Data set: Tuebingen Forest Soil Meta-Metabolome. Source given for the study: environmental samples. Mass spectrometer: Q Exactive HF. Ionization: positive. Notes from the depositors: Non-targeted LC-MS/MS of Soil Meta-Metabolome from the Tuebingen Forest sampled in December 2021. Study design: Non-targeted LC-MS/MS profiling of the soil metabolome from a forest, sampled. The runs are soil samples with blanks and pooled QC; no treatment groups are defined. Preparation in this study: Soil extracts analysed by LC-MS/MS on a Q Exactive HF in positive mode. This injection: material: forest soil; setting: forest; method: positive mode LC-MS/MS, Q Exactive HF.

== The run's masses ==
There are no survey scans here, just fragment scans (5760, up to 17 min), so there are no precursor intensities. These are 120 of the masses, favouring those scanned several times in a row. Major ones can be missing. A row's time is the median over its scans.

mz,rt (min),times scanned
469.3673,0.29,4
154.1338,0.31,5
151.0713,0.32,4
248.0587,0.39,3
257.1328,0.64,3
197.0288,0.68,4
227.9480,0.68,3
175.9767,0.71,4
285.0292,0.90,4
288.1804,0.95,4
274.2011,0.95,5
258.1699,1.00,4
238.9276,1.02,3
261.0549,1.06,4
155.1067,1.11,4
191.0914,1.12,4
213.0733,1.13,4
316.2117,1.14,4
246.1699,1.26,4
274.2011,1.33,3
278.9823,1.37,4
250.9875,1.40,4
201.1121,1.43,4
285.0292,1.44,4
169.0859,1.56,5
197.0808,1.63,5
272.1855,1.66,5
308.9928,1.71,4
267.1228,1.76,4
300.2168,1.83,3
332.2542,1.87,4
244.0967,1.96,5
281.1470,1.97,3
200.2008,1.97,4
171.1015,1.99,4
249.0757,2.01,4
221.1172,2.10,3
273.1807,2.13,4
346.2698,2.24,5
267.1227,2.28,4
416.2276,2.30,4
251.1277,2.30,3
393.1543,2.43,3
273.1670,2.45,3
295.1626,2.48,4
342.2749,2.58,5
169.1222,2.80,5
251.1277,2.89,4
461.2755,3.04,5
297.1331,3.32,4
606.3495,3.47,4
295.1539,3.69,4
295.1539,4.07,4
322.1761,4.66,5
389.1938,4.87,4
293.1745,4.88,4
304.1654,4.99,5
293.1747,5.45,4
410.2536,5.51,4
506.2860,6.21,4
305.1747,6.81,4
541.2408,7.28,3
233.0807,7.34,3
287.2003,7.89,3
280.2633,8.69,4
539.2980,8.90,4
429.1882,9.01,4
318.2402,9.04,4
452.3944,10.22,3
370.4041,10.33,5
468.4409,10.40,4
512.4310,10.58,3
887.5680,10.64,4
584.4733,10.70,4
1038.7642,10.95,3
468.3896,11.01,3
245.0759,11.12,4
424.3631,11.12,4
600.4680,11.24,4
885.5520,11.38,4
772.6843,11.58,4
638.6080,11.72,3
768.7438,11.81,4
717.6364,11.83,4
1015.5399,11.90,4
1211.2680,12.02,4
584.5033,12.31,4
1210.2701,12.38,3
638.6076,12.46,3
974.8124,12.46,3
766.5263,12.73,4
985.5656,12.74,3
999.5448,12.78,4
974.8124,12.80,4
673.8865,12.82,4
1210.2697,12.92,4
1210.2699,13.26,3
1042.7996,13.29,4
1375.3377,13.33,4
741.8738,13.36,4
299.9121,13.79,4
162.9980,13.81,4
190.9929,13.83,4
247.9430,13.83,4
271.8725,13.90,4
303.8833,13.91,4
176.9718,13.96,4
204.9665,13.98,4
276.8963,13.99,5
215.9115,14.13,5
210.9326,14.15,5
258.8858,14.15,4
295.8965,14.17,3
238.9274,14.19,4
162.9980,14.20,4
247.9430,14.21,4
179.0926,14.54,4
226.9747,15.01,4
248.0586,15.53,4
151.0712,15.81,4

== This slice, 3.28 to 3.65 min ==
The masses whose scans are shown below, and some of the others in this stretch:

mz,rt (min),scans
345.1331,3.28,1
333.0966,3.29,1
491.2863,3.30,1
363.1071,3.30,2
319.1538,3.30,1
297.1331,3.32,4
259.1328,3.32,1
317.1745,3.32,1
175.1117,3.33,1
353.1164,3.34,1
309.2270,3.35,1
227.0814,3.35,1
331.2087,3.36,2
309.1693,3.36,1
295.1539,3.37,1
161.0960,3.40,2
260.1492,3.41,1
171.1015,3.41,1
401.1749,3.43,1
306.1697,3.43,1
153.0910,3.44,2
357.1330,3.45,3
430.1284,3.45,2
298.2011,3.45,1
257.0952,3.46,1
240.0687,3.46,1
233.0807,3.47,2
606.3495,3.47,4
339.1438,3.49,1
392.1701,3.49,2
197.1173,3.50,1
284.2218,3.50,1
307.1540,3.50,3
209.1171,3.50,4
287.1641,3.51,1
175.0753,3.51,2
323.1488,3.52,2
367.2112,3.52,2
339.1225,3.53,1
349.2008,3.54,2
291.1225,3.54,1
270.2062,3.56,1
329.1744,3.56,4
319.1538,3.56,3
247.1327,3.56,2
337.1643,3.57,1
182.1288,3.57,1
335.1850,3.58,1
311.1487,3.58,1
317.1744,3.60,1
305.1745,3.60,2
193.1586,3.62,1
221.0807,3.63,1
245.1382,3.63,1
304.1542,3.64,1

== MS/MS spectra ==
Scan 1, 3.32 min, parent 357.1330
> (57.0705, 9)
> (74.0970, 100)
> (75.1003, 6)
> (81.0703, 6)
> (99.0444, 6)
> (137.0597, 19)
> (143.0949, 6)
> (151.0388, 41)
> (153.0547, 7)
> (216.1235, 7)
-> Fragments: 151.0388 C8H7O3+, 137.0597 C8H9O2+, 57.0705 C4H9+. Ion formula probably C20H21O6+. Much of the strong signal is not assigned to this ion.

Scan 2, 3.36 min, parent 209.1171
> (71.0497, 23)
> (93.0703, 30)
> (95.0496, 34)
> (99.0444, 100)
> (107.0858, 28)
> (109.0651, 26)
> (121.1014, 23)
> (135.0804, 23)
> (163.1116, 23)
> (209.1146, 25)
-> Fragment formulas: 107.0858 C8H11+, 99.0444 C5H7O2+, 95.0496 C6H7O+, 93.0703 C7H9+. Composition C12H17O3+; not identified further. (p = 0.97)

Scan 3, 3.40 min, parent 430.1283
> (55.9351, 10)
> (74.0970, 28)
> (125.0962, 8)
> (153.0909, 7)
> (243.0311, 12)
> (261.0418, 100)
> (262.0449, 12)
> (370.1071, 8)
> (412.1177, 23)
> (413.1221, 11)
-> Small ions: 125.0962 C8H13O+, 74.0970 C4H12N+. Ranked ion formulas (unconfirmed): C17H24N3O8S+ 0.16.

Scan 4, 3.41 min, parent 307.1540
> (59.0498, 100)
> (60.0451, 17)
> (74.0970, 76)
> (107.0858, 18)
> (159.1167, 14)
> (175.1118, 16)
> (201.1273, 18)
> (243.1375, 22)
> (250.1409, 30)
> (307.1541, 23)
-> Losses from the precursor: CH2O2 + H2O to 243.1375, C5H8O4 to 175.1118. Assigned product ions: 243.1375 C16H19O2+, 59.0498 C3H7O+. C17H23O5+; most likely C17H22O5 as [M+H]+. No structure assigned. (p = 0.73).
Ranked candidates for C17H22O5 [M+H]+: Tenulin, CC1CC2OC(=O)C3(C)C2C(OC3(C)O)C2(C)C(=O)C=CC12 12% | CC1CCC23C4C(=O)OC2(C1)OC1OC(=O)C4C1(C)C3(C)C 5% | CC1CCC2C(=C3CC3)C(=O)OC3OC4(C)CCC1C32OO4 4% | not listed 79%

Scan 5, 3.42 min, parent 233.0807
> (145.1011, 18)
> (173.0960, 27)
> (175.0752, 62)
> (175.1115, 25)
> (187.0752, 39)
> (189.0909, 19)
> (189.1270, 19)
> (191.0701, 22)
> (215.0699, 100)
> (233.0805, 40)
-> Assigned ions: 215.0699 C13H11O3+, 187.0752 C12H11O2+, 175.0752 C11H11O2+. Composition C13H13O4+; not identified further. (p = 0.99).
Ranked candidates for C13H12O4 [M+H]+: Salfredin B11, CC1(C)C=Cc2c(cc3c(c2O)C(=O)OC3)O1 14% | C=C(C=O)C1Cc2c(ccc(C(C)=O)c2O)O1 3% | not listed 83%

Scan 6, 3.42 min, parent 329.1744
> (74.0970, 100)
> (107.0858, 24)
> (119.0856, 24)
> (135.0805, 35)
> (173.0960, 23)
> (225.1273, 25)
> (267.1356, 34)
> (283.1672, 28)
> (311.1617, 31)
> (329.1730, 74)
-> Small ions: 119.0856 C9H11+, 107.0858 C8H11+, 74.0970 C4H12N+.

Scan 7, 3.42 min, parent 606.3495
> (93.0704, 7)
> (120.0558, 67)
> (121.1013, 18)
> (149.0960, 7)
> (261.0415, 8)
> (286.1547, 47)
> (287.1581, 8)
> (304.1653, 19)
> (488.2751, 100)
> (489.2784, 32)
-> Small ions: 120.0558 C6H6N3+, 93.0704 C7H9+.

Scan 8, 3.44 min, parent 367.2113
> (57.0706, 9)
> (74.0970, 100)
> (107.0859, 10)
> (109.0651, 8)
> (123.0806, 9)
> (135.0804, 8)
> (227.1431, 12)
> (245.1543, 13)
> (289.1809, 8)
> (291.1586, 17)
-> Fragment formulas: 245.1543 C16H21O2+, 107.0859 C8H11+. Ion formula probably C20H31O6+. Much of the strong signal is not assigned to this ion.

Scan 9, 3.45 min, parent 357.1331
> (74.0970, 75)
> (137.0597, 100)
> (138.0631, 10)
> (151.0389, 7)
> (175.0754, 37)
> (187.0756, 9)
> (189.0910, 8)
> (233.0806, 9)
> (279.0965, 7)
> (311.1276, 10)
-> Fragment formulas: 311.1276 C19H19O4+, 233.0806 C13H13O4+, 175.0754 C11H11O2+, 137.0597 C8H9O2+. Composition C20H21O6+; not identified further. (p = 1.00).
Ranked candidates: Pluviatilol, COc1cc(C2OCC3C(c4ccc5c(c4)OCO5)OCC23)ccc1O as [M+H]+ 24% | 6-hydroxypinoresinol, COc1cc(C2OCC3C2COC3(O)c2ccc(O)c(OC)c2)ccc1O as [M+H-H2O]+ 9% | not listed 67%

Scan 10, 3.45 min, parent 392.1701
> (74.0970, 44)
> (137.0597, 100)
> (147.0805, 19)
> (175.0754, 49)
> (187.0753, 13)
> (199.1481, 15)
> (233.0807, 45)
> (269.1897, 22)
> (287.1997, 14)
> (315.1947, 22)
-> Fragments: 233.0807 C13H13O4+, 175.0754 C11H11O2+, 137.0597 C8H9O2+. Composition C20H26NO7+; not identified further. (p = 1.00)

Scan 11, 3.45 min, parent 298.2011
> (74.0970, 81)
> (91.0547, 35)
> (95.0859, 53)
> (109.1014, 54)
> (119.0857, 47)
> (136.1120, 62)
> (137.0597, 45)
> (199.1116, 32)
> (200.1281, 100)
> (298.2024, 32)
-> Assigned ions: 200.1281 C10H18NO3+, 136.1120 C9H14N+, 119.0857 C9H11+, 109.1014 C8H13+, 95.0859 C7H11+, 74.0970 C4H12N+. Composition C16H28NO4+; not identified further. (p = 0.97)

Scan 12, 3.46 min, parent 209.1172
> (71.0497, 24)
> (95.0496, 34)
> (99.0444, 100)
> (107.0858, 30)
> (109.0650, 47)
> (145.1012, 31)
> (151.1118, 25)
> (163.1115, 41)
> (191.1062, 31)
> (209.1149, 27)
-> Peaks explained: 191.1062 C12H15O2+, 163.1115 C11H15O+, 109.0650 C7H9O+, 107.0858 C8H11+, 99.0444 C5H7O2+, 95.0496 C6H7O+. Composition C12H17O3+; not identified further. (p = 1.00)

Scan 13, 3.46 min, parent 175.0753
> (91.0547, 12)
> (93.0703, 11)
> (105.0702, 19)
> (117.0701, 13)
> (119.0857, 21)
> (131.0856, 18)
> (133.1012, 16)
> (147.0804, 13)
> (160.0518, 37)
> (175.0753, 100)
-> Assigned ions: 119.0857 C9H11+, 117.0701 C9H9+, 105.0702 C8H9+, 91.0547 C7H7+. Composition C11H11O2+; not identified further. (p = 1.00)

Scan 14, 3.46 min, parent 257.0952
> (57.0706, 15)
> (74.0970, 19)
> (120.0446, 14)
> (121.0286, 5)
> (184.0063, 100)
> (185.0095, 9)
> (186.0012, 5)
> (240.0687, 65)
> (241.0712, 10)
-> Fragments: 240.0687 C11H14NO3S+, 184.0063 C7H6NO3S+. C11H17N2O3S+; most likely C11H16N2O3S as [M+H]+. No structure assigned. (p = 0.99) Class: Benzene and substituted derivatives.

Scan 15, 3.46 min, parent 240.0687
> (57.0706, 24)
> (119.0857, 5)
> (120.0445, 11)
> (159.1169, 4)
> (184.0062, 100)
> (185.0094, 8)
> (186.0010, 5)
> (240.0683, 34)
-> Elutes with scan 14, and together they fit one molecule, C11H16N2O3S, as [M+H]+ there and [M+H-NH3]+ here. The ion is then C11H14NO3S+.

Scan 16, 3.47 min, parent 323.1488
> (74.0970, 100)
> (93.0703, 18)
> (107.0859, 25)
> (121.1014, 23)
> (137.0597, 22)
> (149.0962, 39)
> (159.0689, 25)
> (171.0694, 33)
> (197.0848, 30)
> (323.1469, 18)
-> Fragments: 137.0597 C8H9O2+, 107.0859 C8H11+, 93.0703 C7H9+. C17H23O6+; most likely C17H22O6 as [M+H]+. No structure assigned. (p = 0.86)

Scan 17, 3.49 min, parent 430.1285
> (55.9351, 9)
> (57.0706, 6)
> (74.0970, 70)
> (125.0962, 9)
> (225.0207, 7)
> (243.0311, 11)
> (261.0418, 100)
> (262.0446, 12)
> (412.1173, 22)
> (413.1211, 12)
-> Small ions: 125.0962 C8H13O+, 74.0970 C4H12N+. Ranked ion formulas (unconfirmed): C17H24N3O8S+ 0.09.

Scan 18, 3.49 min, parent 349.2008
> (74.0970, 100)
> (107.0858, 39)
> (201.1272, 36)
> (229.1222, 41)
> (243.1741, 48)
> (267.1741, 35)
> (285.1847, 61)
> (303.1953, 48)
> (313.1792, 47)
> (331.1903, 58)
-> Losses from the precursor: H2O to 331.1903, CH2O2 to 303.1953, CH2O2 + H2O to 285.1847. Assigned product ions: 331.1903 C20H27O4+, 285.1847 C19H25O2+, 243.1741 C17H23O+. C20H29O5+; most likely C20H28O5 as [M+H]+. No structure assigned. (p = 0.92).
Ranked candidates for C20H28O5 [M+H]+: CC(C)C12C=C3C(=O)CC4C(C)(C(=O)O)CCCC4(C)C3(CC1)OO2 8% | Tricholomalide A, C=C1COC2C3C(=O)CC(C(C)C)C3(C)CC3OC(=O)CC3(C)C12O 5% | Tricholomalide C, C=C(CO)C12C=C3C(=O)CC(C(C)C)C3(C)CC(O)C1(C)CC(=O)O2 5% | not listed 82%

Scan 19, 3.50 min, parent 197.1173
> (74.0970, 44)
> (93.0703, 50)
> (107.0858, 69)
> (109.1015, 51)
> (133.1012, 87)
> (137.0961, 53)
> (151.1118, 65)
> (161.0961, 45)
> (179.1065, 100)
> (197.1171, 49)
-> C11H17O3+; most likely C11H16O3 as [M+H]+. No structure assigned. (p = 0.94)

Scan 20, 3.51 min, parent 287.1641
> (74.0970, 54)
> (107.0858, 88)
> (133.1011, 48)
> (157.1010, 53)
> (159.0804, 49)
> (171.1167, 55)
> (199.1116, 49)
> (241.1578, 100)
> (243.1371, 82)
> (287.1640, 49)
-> Fragments: 171.1167 C13H15+, 107.0858 C8H11+. Ion formula probably C18H23O3+. (p = 0.89)

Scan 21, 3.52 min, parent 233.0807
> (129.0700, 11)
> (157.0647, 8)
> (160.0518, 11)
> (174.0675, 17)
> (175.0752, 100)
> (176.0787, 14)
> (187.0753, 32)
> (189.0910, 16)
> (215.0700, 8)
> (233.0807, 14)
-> Fragments: 189.0910 C12H13O2+, 187.0753 C12H11O2+, 175.0752 C11H11O2+, 129.0700 C10H9+. Composition C13H13O4+; not identified further. (p = 1.00)

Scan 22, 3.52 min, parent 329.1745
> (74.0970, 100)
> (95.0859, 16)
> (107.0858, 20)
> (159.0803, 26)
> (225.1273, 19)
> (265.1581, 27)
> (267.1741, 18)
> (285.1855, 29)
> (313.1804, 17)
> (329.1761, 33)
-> Losses from the precursor: CO2 to 285.1855, CH2O2 + H2O to 265.1581. Composition C20H25O4+; not identified further. (p = 1.00)

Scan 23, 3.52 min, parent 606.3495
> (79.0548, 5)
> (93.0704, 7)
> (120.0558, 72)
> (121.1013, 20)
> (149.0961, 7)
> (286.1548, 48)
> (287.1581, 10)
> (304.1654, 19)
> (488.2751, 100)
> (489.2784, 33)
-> Small ions: 120.0558 C6H6N3+, 93.0704 C7H9+, 79.0548 C6H7+.

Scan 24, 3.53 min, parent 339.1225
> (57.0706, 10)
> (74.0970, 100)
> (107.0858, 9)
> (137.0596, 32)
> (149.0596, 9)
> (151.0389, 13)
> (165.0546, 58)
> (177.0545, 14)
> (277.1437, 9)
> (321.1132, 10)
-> Losses from the precursor: H2O to 321.1132. Peaks explained: 177.0545 C10H9O3+, 165.0546 C9H9O3+, 137.0596 C8H9O2+. Ion formula probably C20H19O5+. (p = 0.81)

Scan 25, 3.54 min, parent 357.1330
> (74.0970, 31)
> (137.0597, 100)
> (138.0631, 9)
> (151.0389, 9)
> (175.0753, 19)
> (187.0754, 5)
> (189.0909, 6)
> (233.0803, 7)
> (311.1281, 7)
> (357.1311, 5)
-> Assigned product ions: 175.0753 C11H11O2+, 137.0597 C8H9O2+. C20H21O6+; most likely C20H20O6 as [M+H]+. No structure assigned. (p = 0.71).
Ranked candidates: Pluviatilol, COc1cc(C2OCC3C(c4ccc5c(c4)OCO5)OCC23)ccc1O as [M+H]+ 24% | 6-hydroxypinoresinol, COc1cc(C2OCC3C2COC3(O)c2ccc(O)c(OC)c2)ccc1O as [M+H-H2O]+ 9% | not listed 67%

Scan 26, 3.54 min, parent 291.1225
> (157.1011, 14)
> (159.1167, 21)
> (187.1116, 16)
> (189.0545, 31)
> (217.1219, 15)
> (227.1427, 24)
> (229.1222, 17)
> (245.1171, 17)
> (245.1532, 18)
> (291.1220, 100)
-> Losses from the precursor: CH2O2 to 245.1171, C2H2O3 to 217.1219. Fragments: 245.1171 C15H17O3+, 229.1222 C15H17O2+, 189.0545 C11H9O3+, 187.1116 C13H15O+. C16H19O5+; most likely C16H18O5 as [M+H]+. No structure assigned. (p = 0.82)

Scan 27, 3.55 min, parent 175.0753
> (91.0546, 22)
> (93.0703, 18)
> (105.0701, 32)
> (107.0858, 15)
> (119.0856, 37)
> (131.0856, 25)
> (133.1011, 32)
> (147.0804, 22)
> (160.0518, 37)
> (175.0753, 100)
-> Peaks explained: 119.0856 C9H11+, 105.0701 C8H9+. Composition C11H11O2+; not identified further. (p = 1.00)

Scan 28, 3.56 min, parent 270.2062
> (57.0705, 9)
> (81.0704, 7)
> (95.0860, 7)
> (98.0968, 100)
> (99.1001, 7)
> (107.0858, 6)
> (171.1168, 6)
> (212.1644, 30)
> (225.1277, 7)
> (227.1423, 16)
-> Fragment formulas: 212.1644 C12H22NO2+, 98.0968 C6H12N+, 81.0704 C6H9+, 57.0705 C4H9+. Ion formula probably C15H28NO3+. (p = 0.88)

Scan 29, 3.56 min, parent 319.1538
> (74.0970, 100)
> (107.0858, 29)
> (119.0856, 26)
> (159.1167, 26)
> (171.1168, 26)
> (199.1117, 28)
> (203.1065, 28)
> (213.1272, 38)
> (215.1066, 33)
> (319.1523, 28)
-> Assigned ions: 215.1066 C14H15O2+, 213.1272 C15H17O+, 203.1065 C13H15O2+, 107.0858 C8H11+. Composition C18H23O5+; not identified further. (p = 1.00)

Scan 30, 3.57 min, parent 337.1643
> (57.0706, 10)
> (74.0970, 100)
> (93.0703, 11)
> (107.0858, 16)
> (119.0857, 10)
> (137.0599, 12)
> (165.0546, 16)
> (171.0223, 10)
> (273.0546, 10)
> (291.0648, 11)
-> Fragments: 165.0546 C9H9O3+, 137.0599 C8H9O2+, 107.0858 C8H11+, 93.0703 C7H9+. C18H25O6+; most likely C18H24O6 as [M+H]+. No structure assigned. Much of the strong signal is not assigned to this ion.

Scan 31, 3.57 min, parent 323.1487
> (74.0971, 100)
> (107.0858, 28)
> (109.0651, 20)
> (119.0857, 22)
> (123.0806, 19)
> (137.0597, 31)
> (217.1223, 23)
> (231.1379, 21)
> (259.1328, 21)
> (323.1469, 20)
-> Losses from the precursor: CH2O2 + H2O to 259.1328. Fragment formulas: 217.1223 C14H17O2+, 137.0597 C8H9O2+, 119.0857 C9H11+, 107.0858 C8H11+. C17H23O6+; most likely C17H22O6 as [M+H]+. No structure assigned. (p = 0.86)

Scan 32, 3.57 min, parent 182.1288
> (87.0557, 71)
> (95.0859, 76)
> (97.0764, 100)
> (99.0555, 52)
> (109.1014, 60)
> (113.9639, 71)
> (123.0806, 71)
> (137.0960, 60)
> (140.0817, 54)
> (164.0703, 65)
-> Losses from the precursor: C3H6 to 140.0817. Ranked ion formulas (unconfirmed): C9H16N3O+ 0.55. Under C9H16N3O+: fragment formulas: 109.1014 C8H13+, 97.0764 C5H9N2+, 95.0859 C7H11+, 87.0557 C3H7N2O+.

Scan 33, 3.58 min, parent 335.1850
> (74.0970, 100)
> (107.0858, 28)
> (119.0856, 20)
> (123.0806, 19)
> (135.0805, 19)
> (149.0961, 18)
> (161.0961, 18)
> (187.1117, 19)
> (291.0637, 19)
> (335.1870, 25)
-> Composition C19H27O5+; not identified further. (p = 1.00)

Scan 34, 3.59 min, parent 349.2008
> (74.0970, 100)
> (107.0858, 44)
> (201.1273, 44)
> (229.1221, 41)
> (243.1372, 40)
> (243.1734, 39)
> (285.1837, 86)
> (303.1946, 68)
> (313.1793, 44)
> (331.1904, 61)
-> Losses from the precursor: H2O to 331.1904. Assigned ions: 331.1904 C20H27O4+, 107.0858 C8H11+. C20H29O5+; most likely C20H28O5 as [M+H]+. No structure assigned. (p = 0.92).
Ranked candidates for C20H28O5 [M+H]+: CC(C)C12C=C3C(=O)CC4C(C)(C(=O)O)CCCC4(C)C3(CC1)OO2 8% | Tricholomalide A, C=C1COC2C3C(=O)CC(C(C)C)C3(C)CC3OC(=O)CC3(C)C12O 3% | not listed 89%

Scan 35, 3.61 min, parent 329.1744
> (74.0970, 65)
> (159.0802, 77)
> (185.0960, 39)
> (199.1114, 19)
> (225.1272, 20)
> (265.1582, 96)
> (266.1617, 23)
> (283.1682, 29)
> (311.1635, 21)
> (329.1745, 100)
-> Losses from the precursor: H2O to 311.1635, CH2O2 + H2O to 265.1582. Fragments: 225.1272 C16H17O+, 199.1114 C14H15O+, 185.0960 C13H13O+, 159.0802 C11H11O+. Composition C20H25O4+; not identified further. (p = 1.00)

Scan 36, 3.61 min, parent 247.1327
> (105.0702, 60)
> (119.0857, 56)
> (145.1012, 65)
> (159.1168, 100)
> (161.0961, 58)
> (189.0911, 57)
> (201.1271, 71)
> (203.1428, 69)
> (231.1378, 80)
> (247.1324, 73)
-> Assigned ions: 203.1428 C14H19O+, 201.1271 C14H17O+, 161.0961 C11H13O+, 105.0702 C8H9+. Composition C15H19O3+; not identified further. (p = 1.00)

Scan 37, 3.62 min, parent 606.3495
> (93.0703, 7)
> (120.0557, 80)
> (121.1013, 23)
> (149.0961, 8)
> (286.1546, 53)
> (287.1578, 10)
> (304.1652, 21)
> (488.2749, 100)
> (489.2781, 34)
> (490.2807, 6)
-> Small ions: 120.0557 C6H6N3+, 93.0703 C7H9+.

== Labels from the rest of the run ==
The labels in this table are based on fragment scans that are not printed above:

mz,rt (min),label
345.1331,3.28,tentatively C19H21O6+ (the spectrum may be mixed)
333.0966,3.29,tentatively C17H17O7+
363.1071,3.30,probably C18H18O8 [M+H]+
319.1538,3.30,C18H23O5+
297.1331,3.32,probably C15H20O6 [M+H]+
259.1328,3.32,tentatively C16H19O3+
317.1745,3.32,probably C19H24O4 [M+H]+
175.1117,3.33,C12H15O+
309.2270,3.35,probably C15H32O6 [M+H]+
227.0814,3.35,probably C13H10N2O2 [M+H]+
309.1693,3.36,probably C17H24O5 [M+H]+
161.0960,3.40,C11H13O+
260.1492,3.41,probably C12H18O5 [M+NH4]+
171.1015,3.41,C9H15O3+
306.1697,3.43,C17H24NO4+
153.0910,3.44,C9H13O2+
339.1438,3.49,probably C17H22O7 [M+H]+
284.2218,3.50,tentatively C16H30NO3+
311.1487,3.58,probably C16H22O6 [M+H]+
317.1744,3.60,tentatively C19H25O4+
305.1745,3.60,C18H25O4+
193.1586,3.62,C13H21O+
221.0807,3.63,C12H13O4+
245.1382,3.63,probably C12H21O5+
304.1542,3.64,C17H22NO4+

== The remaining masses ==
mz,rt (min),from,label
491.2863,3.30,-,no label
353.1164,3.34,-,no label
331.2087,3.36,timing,probably [M+Na]+ of the molecule that gives 309.2270 (C15H32O6)
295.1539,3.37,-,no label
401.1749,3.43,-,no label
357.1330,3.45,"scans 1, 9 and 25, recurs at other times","probably C20H20O6 [M+H]+ (perhaps background, or a peak's tail)"
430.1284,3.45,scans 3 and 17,no label
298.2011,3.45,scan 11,C16H28NO4+
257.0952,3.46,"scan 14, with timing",probably [M+NH4]+ of the molecule that gives 240.0687 (C11H13NO3S)
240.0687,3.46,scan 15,probably C11H13NO3S [M+H]+
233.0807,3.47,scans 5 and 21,C13H13O4+
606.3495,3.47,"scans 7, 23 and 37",no label
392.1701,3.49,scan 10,C20H26NO7+
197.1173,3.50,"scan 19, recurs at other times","probably C11H16O3 [M+H]+ (perhaps background, or a peak's tail)"
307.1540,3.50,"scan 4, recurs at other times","probably C17H22O5 [M+H]+ (perhaps background, or a peak's tail)"
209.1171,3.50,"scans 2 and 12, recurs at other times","C12H17O3+ (perhaps background, or a peak's tail)"
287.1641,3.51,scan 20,tentatively C18H23O3+
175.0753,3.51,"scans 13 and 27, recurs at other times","C11H11O2+ (perhaps background, or a peak's tail)"
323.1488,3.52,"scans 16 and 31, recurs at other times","probably C17H22O6 [M+H]+ (perhaps background, or a peak's tail)"
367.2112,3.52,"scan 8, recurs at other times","tentatively C20H31O6+ (the spectrum may be mixed) (perhaps background, or a peak's tail)"
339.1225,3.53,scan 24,tentatively C20H19O5+
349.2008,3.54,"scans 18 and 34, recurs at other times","probably C20H28O5 [M+H]+ (perhaps background, or a peak's tail)"
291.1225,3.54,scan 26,probably C16H18O5 [M+H]+
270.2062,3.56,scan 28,tentatively C15H28NO3+
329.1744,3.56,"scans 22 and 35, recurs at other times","C20H25O4+ (perhaps background, or a peak's tail)"
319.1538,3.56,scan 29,C18H23O5+
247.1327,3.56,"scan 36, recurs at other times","C15H19O3+ (perhaps background, or a peak's tail)"
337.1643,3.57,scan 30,probably C18H24O6 [M+H]+ (the spectrum may be mixed)
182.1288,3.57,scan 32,no label
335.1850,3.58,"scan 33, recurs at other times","C19H27O5+ (perhaps background, or a peak's tail)"

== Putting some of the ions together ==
- At 3.35 min, 2 masses probably come from one molecule, C15H32O6: 309.2270 [M+H]+ and 331.2087 [M+Na]+.
- At 3.46 min, 2 masses probably come from one molecule, C11H13NO3S: 240.0687 [M+H]+ and 257.0952 [M+NH4]+.